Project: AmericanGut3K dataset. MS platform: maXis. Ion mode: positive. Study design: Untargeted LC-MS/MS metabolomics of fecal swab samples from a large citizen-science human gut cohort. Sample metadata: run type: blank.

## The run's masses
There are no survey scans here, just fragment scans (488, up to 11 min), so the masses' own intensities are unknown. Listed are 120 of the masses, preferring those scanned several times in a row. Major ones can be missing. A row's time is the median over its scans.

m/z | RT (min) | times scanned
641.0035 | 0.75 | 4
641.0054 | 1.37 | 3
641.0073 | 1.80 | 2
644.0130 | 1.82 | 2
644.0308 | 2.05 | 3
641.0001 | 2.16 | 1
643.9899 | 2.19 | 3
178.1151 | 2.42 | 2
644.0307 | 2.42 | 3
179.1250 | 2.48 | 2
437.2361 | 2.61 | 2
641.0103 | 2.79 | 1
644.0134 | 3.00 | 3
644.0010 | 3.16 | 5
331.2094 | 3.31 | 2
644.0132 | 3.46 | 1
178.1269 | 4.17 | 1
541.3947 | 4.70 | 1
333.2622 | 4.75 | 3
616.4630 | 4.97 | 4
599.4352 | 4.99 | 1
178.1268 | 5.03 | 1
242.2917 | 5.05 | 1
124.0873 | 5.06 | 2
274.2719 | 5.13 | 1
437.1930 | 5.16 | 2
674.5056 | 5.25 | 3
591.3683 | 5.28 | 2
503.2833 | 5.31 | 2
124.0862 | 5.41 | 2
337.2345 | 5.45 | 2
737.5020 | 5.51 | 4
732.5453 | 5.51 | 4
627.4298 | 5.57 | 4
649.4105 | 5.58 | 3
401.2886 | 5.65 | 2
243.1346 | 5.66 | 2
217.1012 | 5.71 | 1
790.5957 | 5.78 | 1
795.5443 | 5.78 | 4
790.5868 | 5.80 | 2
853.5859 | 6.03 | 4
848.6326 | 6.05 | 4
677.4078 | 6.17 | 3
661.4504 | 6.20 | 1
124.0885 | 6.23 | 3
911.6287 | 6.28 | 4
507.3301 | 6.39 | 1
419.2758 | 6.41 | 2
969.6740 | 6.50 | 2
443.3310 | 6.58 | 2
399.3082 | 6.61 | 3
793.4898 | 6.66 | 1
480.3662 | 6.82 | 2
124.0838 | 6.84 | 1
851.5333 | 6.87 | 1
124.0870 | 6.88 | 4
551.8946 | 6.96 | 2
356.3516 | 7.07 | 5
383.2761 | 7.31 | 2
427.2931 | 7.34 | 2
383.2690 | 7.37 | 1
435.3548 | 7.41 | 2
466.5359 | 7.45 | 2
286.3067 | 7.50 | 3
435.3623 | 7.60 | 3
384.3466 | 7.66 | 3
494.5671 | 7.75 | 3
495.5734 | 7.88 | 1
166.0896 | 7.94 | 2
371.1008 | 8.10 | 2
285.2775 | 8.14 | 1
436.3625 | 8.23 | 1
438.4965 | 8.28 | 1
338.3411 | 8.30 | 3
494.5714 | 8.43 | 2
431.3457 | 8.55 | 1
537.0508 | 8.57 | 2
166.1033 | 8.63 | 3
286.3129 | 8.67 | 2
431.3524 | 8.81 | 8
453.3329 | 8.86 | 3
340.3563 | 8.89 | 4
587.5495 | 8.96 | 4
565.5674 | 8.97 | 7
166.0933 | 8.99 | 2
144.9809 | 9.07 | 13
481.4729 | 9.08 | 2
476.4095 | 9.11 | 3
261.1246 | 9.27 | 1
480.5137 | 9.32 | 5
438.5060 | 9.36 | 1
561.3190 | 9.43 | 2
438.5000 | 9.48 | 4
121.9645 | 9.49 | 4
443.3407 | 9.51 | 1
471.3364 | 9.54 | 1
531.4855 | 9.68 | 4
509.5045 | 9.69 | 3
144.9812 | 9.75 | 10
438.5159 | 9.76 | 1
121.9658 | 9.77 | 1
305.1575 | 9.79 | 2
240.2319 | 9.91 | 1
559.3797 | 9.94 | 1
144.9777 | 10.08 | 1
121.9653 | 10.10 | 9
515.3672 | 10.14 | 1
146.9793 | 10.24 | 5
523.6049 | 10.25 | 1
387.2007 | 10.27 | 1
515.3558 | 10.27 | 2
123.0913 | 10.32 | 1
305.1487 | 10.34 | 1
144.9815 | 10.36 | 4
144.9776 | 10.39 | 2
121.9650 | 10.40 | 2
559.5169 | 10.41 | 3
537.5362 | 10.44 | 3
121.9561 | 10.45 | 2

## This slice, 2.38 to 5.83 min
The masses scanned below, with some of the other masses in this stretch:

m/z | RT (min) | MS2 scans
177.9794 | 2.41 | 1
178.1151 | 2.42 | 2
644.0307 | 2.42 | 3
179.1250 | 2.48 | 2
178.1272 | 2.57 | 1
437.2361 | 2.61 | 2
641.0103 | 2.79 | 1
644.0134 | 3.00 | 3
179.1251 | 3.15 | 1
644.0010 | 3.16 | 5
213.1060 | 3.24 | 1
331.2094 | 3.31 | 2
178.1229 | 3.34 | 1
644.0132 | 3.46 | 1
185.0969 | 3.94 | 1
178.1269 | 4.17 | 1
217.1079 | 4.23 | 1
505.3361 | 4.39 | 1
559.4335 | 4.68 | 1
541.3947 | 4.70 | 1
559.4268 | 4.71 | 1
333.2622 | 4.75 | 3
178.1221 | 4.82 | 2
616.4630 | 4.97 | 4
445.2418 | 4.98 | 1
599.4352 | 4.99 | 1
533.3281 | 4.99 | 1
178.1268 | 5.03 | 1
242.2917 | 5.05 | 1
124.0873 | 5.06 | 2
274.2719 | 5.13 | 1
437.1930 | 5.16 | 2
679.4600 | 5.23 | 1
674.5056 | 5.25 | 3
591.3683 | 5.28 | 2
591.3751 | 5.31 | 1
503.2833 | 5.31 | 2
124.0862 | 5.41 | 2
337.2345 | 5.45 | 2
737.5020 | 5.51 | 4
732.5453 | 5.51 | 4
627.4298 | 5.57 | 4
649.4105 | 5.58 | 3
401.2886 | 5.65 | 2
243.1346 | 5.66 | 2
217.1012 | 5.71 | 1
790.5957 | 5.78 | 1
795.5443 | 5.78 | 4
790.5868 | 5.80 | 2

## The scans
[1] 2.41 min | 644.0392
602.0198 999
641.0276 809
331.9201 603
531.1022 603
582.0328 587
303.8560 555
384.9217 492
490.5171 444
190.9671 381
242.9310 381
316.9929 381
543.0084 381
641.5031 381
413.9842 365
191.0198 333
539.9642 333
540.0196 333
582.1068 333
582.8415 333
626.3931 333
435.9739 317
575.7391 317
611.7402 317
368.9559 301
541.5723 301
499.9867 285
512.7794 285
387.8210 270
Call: Best ion formula, uncertain: C27H28BrNNaO7S2+.
Peak assignments: 191.0198 C7H11O2S2+; 242.9310 C5H8BrO4S+; 413.9842 C16H17BrNO3S2+; 531.1022 C26H28BrO7+; 539.9642 C23H18BrNaO5S2+•

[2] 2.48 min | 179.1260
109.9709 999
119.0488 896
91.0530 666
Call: Ion formula C11H16NO+; adduct and structure open. The selected precursor is its M+1 isotope peak.

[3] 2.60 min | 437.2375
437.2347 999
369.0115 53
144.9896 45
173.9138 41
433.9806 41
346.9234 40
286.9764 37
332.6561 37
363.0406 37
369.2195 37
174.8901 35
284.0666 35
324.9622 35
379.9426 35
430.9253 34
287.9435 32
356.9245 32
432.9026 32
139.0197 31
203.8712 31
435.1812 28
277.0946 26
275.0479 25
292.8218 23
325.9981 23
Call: Best ion formula, uncertain: C19H34N4NaO6+. This ion alone may not settle the call.

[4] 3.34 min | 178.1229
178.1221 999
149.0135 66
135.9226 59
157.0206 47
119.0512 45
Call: Best ion formula, uncertain: C11H16NO+.

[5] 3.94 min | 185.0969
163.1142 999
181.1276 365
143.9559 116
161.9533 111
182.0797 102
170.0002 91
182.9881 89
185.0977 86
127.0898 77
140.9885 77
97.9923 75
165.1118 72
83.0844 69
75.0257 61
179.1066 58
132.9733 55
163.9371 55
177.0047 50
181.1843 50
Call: Best ion formula, uncertain: C8H18NaOS+. This ion alone may not settle the call. Much of the strong signal is not assigned to this ion.

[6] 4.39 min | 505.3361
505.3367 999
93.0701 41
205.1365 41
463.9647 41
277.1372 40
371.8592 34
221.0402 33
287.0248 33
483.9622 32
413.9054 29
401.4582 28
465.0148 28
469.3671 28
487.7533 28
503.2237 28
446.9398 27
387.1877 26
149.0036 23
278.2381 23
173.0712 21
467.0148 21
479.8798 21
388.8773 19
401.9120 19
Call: Best ion formula, uncertain: C26H49O9+. This scan alone may not settle the call.

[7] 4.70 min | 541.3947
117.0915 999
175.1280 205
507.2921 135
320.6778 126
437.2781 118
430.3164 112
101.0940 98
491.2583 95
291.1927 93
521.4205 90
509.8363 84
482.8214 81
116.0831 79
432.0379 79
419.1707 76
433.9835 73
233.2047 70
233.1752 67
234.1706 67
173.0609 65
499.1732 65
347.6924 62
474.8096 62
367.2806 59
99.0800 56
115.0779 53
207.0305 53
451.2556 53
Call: Likely PPG (9), CC(O)COC(C)COC(C)COC(C)COC(C)COC(C)COC(C)COC(C)COC(C)CO (C27H56O10, [M+H]+). Class: Organooxygen compounds.
Possible structures for C27H56O10 [M+H]+ (probability): PPG (9), CC(O)COC(C)COC(C)COC(C)COC(C)COC(C)COC(C)COC(C)COC(C)CO, p=83%; not listed, p=17%
Peak assignments: 99.0800 C6H11O+; 117.0915 C6H13O2+; 233.1752 C12H25O4+

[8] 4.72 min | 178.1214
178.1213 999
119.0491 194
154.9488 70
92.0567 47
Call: Ion formula C11H16NO+; adduct and structure open. This scan alone may not settle the call.
Peak assignments: 119.0491 C8H7O+ loss of C3H9N; 178.1213 C11H16NO+ (precursor)

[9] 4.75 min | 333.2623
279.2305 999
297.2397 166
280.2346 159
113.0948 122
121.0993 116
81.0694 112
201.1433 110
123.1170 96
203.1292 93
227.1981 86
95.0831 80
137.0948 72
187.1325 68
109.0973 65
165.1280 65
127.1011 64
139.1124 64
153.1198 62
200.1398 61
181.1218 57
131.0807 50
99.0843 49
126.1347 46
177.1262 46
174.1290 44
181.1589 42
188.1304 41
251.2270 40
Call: C18H37O5+; most likely C18H36O5 as [M+H]+. No structure assigned. This scan alone may not settle the call.
Possible structures for C18H36O5 [M+H]+ (probability): 9,10,12-trihydroxyoctadecanoic acid, CCCCCCC(O)CC(O)C(O)CCCCCCCC(=O)O, p=6%; Isophloionolic acid, O=C(O)CCCCCCCC(O)C(O)CCCCCCCCO, p=5%; 9,10,13-trihydroxystearic acid, CCCCCC(O)CCC(O)C(O)CCCCCCCC(=O)O, p=4%; not listed, p=85%
Peak assignments: 81.0694 C6H9+; 123.1170 C9H15+; 137.0948 C9H13O+; 139.1124 C9H15O+; 165.1280 C11H17O+; 177.1262 C12H17O+; 181.1218 C11H17O2+; 181.1589 C12H21O+; 187.1325 C10H19O3+; 279.2305 C18H31O2+ loss of 3 H2O

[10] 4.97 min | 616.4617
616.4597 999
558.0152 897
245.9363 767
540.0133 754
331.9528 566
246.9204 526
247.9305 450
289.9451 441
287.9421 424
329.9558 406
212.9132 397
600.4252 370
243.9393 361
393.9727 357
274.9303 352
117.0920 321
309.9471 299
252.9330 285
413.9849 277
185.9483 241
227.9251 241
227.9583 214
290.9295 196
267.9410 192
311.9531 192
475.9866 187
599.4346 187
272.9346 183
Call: Best ion formula, uncertain: C30H66NO11+. This scan alone may not settle the call. Much of the strong signal is not assigned to this ion.

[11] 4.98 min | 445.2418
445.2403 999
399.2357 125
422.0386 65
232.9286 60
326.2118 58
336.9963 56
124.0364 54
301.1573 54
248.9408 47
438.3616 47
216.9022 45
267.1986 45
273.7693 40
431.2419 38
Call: Best ion formula, uncertain: C20H38NaO9+. This scan alone may not settle the call.

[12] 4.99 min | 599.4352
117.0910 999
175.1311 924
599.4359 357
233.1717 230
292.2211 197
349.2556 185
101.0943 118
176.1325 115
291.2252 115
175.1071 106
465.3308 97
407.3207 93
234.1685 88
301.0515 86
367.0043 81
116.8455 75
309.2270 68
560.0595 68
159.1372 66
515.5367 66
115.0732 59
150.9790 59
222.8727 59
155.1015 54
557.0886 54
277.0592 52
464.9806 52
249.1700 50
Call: Ion formula C30H63O11+; adduct and structure open. This scan alone may not settle the call.

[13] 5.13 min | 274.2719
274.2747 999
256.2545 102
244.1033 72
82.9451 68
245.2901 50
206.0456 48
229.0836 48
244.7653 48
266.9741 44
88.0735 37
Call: Best ion formula, uncertain: C16H36NO2+. This scan alone may not settle the call.

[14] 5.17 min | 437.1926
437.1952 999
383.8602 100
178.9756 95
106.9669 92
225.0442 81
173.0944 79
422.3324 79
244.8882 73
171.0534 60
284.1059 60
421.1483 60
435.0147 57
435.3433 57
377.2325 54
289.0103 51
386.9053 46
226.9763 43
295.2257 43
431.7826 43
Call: Best ion formula, uncertain: C24H30NaO6+. This scan alone may not settle the call.

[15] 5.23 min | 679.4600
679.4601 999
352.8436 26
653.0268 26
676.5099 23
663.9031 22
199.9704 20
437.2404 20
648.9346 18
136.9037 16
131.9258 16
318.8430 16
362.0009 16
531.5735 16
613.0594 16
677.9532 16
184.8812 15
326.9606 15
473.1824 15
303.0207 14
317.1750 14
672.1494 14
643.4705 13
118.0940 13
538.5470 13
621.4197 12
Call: Best ion formula, uncertain: C33H68NaO12+. This ion alone may not settle the call.

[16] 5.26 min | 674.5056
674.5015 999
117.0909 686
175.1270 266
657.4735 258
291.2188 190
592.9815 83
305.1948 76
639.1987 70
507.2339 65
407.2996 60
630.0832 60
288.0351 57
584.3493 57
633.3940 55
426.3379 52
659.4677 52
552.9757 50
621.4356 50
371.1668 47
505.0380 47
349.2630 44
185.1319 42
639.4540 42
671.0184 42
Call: Ion formula C33H72NO12+; adduct and structure open. This scan alone may not settle the call.
Peak assignments: 117.0909 C6H13O2+; 185.1319 C14H17+; 291.2188 C18H29NO2+•; 305.1948 C15H29O6+; 657.4735 C33H69O12+ loss of NH3; 674.5015 C33H72NO12+ (precursor)

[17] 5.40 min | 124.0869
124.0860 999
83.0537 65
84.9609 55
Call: Best ion formula, uncertain: C6H10N3+. This scan alone may not settle the call.

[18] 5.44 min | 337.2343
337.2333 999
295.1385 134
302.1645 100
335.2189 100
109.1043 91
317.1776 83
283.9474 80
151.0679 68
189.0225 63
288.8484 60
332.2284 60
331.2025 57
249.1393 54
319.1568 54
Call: Best ion formula, uncertain: C18H34NaO4+. This scan alone may not settle the call.

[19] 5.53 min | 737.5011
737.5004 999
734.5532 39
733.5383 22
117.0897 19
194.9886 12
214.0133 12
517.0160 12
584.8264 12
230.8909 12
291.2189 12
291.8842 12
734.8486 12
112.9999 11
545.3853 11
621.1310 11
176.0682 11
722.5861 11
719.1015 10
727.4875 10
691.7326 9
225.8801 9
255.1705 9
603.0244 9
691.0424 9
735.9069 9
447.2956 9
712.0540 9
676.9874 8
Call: Ion formula C36H74NaO13+; adduct and structure open. This ion alone may not settle the call.

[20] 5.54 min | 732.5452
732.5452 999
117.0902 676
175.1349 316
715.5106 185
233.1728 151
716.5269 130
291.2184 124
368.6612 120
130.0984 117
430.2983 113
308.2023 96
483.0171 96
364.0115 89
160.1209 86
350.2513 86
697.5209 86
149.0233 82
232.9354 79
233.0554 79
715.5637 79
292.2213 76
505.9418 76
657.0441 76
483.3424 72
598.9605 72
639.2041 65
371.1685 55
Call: Best ion formula, uncertain: C36H78NO13+.

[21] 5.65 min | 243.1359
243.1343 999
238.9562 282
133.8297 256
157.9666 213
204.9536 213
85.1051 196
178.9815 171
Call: Best ion formula, uncertain: C14H20NaO2+. This scan alone may not settle the call.

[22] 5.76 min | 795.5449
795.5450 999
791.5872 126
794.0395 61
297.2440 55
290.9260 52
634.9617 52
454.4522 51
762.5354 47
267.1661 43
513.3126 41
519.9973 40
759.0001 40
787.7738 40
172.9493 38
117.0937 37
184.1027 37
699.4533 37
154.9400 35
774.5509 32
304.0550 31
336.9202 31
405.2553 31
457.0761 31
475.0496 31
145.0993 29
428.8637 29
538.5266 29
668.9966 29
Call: Best ion formula, uncertain: C39H80NaO14+. This ion alone may not settle the call.

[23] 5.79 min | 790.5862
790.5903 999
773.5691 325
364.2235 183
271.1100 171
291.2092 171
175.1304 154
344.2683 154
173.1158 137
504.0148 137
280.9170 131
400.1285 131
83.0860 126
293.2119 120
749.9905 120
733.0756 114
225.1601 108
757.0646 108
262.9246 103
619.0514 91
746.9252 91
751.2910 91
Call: Best ion formula, uncertain: C39H84NO14+. This scan alone may not settle the call.

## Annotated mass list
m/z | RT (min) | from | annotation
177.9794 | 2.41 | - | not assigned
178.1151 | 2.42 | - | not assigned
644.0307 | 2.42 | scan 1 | tentatively C27H28BrNNaO7S2+
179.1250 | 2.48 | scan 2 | perhaps an isotope peak of C11H16NO+
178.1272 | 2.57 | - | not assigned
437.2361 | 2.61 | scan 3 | tentatively C19H34N4NaO6+
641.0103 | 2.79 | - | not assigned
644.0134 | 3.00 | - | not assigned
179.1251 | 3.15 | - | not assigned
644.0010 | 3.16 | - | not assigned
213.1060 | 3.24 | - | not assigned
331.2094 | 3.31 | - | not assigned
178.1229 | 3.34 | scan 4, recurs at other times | tentatively C11H16NO+ (perhaps background, or a peak's tail)
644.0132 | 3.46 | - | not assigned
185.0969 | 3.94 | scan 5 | tentatively C8H18NaOS+ (the spectrum may be mixed)
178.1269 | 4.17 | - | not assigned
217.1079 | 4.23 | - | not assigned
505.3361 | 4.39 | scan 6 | tentatively C26H49O9+
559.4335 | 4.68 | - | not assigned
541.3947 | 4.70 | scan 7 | likely PPG (9), C27H56O10 [M+H]+, usually a lab contaminant
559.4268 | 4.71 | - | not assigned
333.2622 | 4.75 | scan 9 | probably C18H36O5 [M+H]+
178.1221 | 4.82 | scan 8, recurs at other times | probably C11H16NO+ (perhaps background, or a peak's tail)
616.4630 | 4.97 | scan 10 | tentatively C30H66NO11+ (the spectrum may be mixed)
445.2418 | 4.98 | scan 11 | tentatively C20H38NaO9+
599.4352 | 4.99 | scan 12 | probably C30H63O11+
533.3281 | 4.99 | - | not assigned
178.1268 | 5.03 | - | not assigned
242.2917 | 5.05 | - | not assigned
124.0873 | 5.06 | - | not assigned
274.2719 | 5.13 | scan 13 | tentatively C16H36NO2+
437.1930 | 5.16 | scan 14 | tentatively C24H30NaO6+
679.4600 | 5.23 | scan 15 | tentatively C33H68NaO12+
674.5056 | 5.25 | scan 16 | probably C33H72NO12+
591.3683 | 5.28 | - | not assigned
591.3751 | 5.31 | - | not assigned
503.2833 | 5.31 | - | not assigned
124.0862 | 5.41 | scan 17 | tentatively C6H10N3+
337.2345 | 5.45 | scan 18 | tentatively C18H34NaO4+
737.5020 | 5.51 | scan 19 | probably C36H74NaO13+
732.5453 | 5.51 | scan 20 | tentatively C36H78NO13+
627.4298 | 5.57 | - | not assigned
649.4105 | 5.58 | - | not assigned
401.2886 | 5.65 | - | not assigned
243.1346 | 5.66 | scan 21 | tentatively C14H20NaO2+
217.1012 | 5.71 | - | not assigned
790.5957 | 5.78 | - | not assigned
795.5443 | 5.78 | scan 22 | tentatively C39H80NaO14+
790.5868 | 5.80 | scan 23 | tentatively C39H84NO14+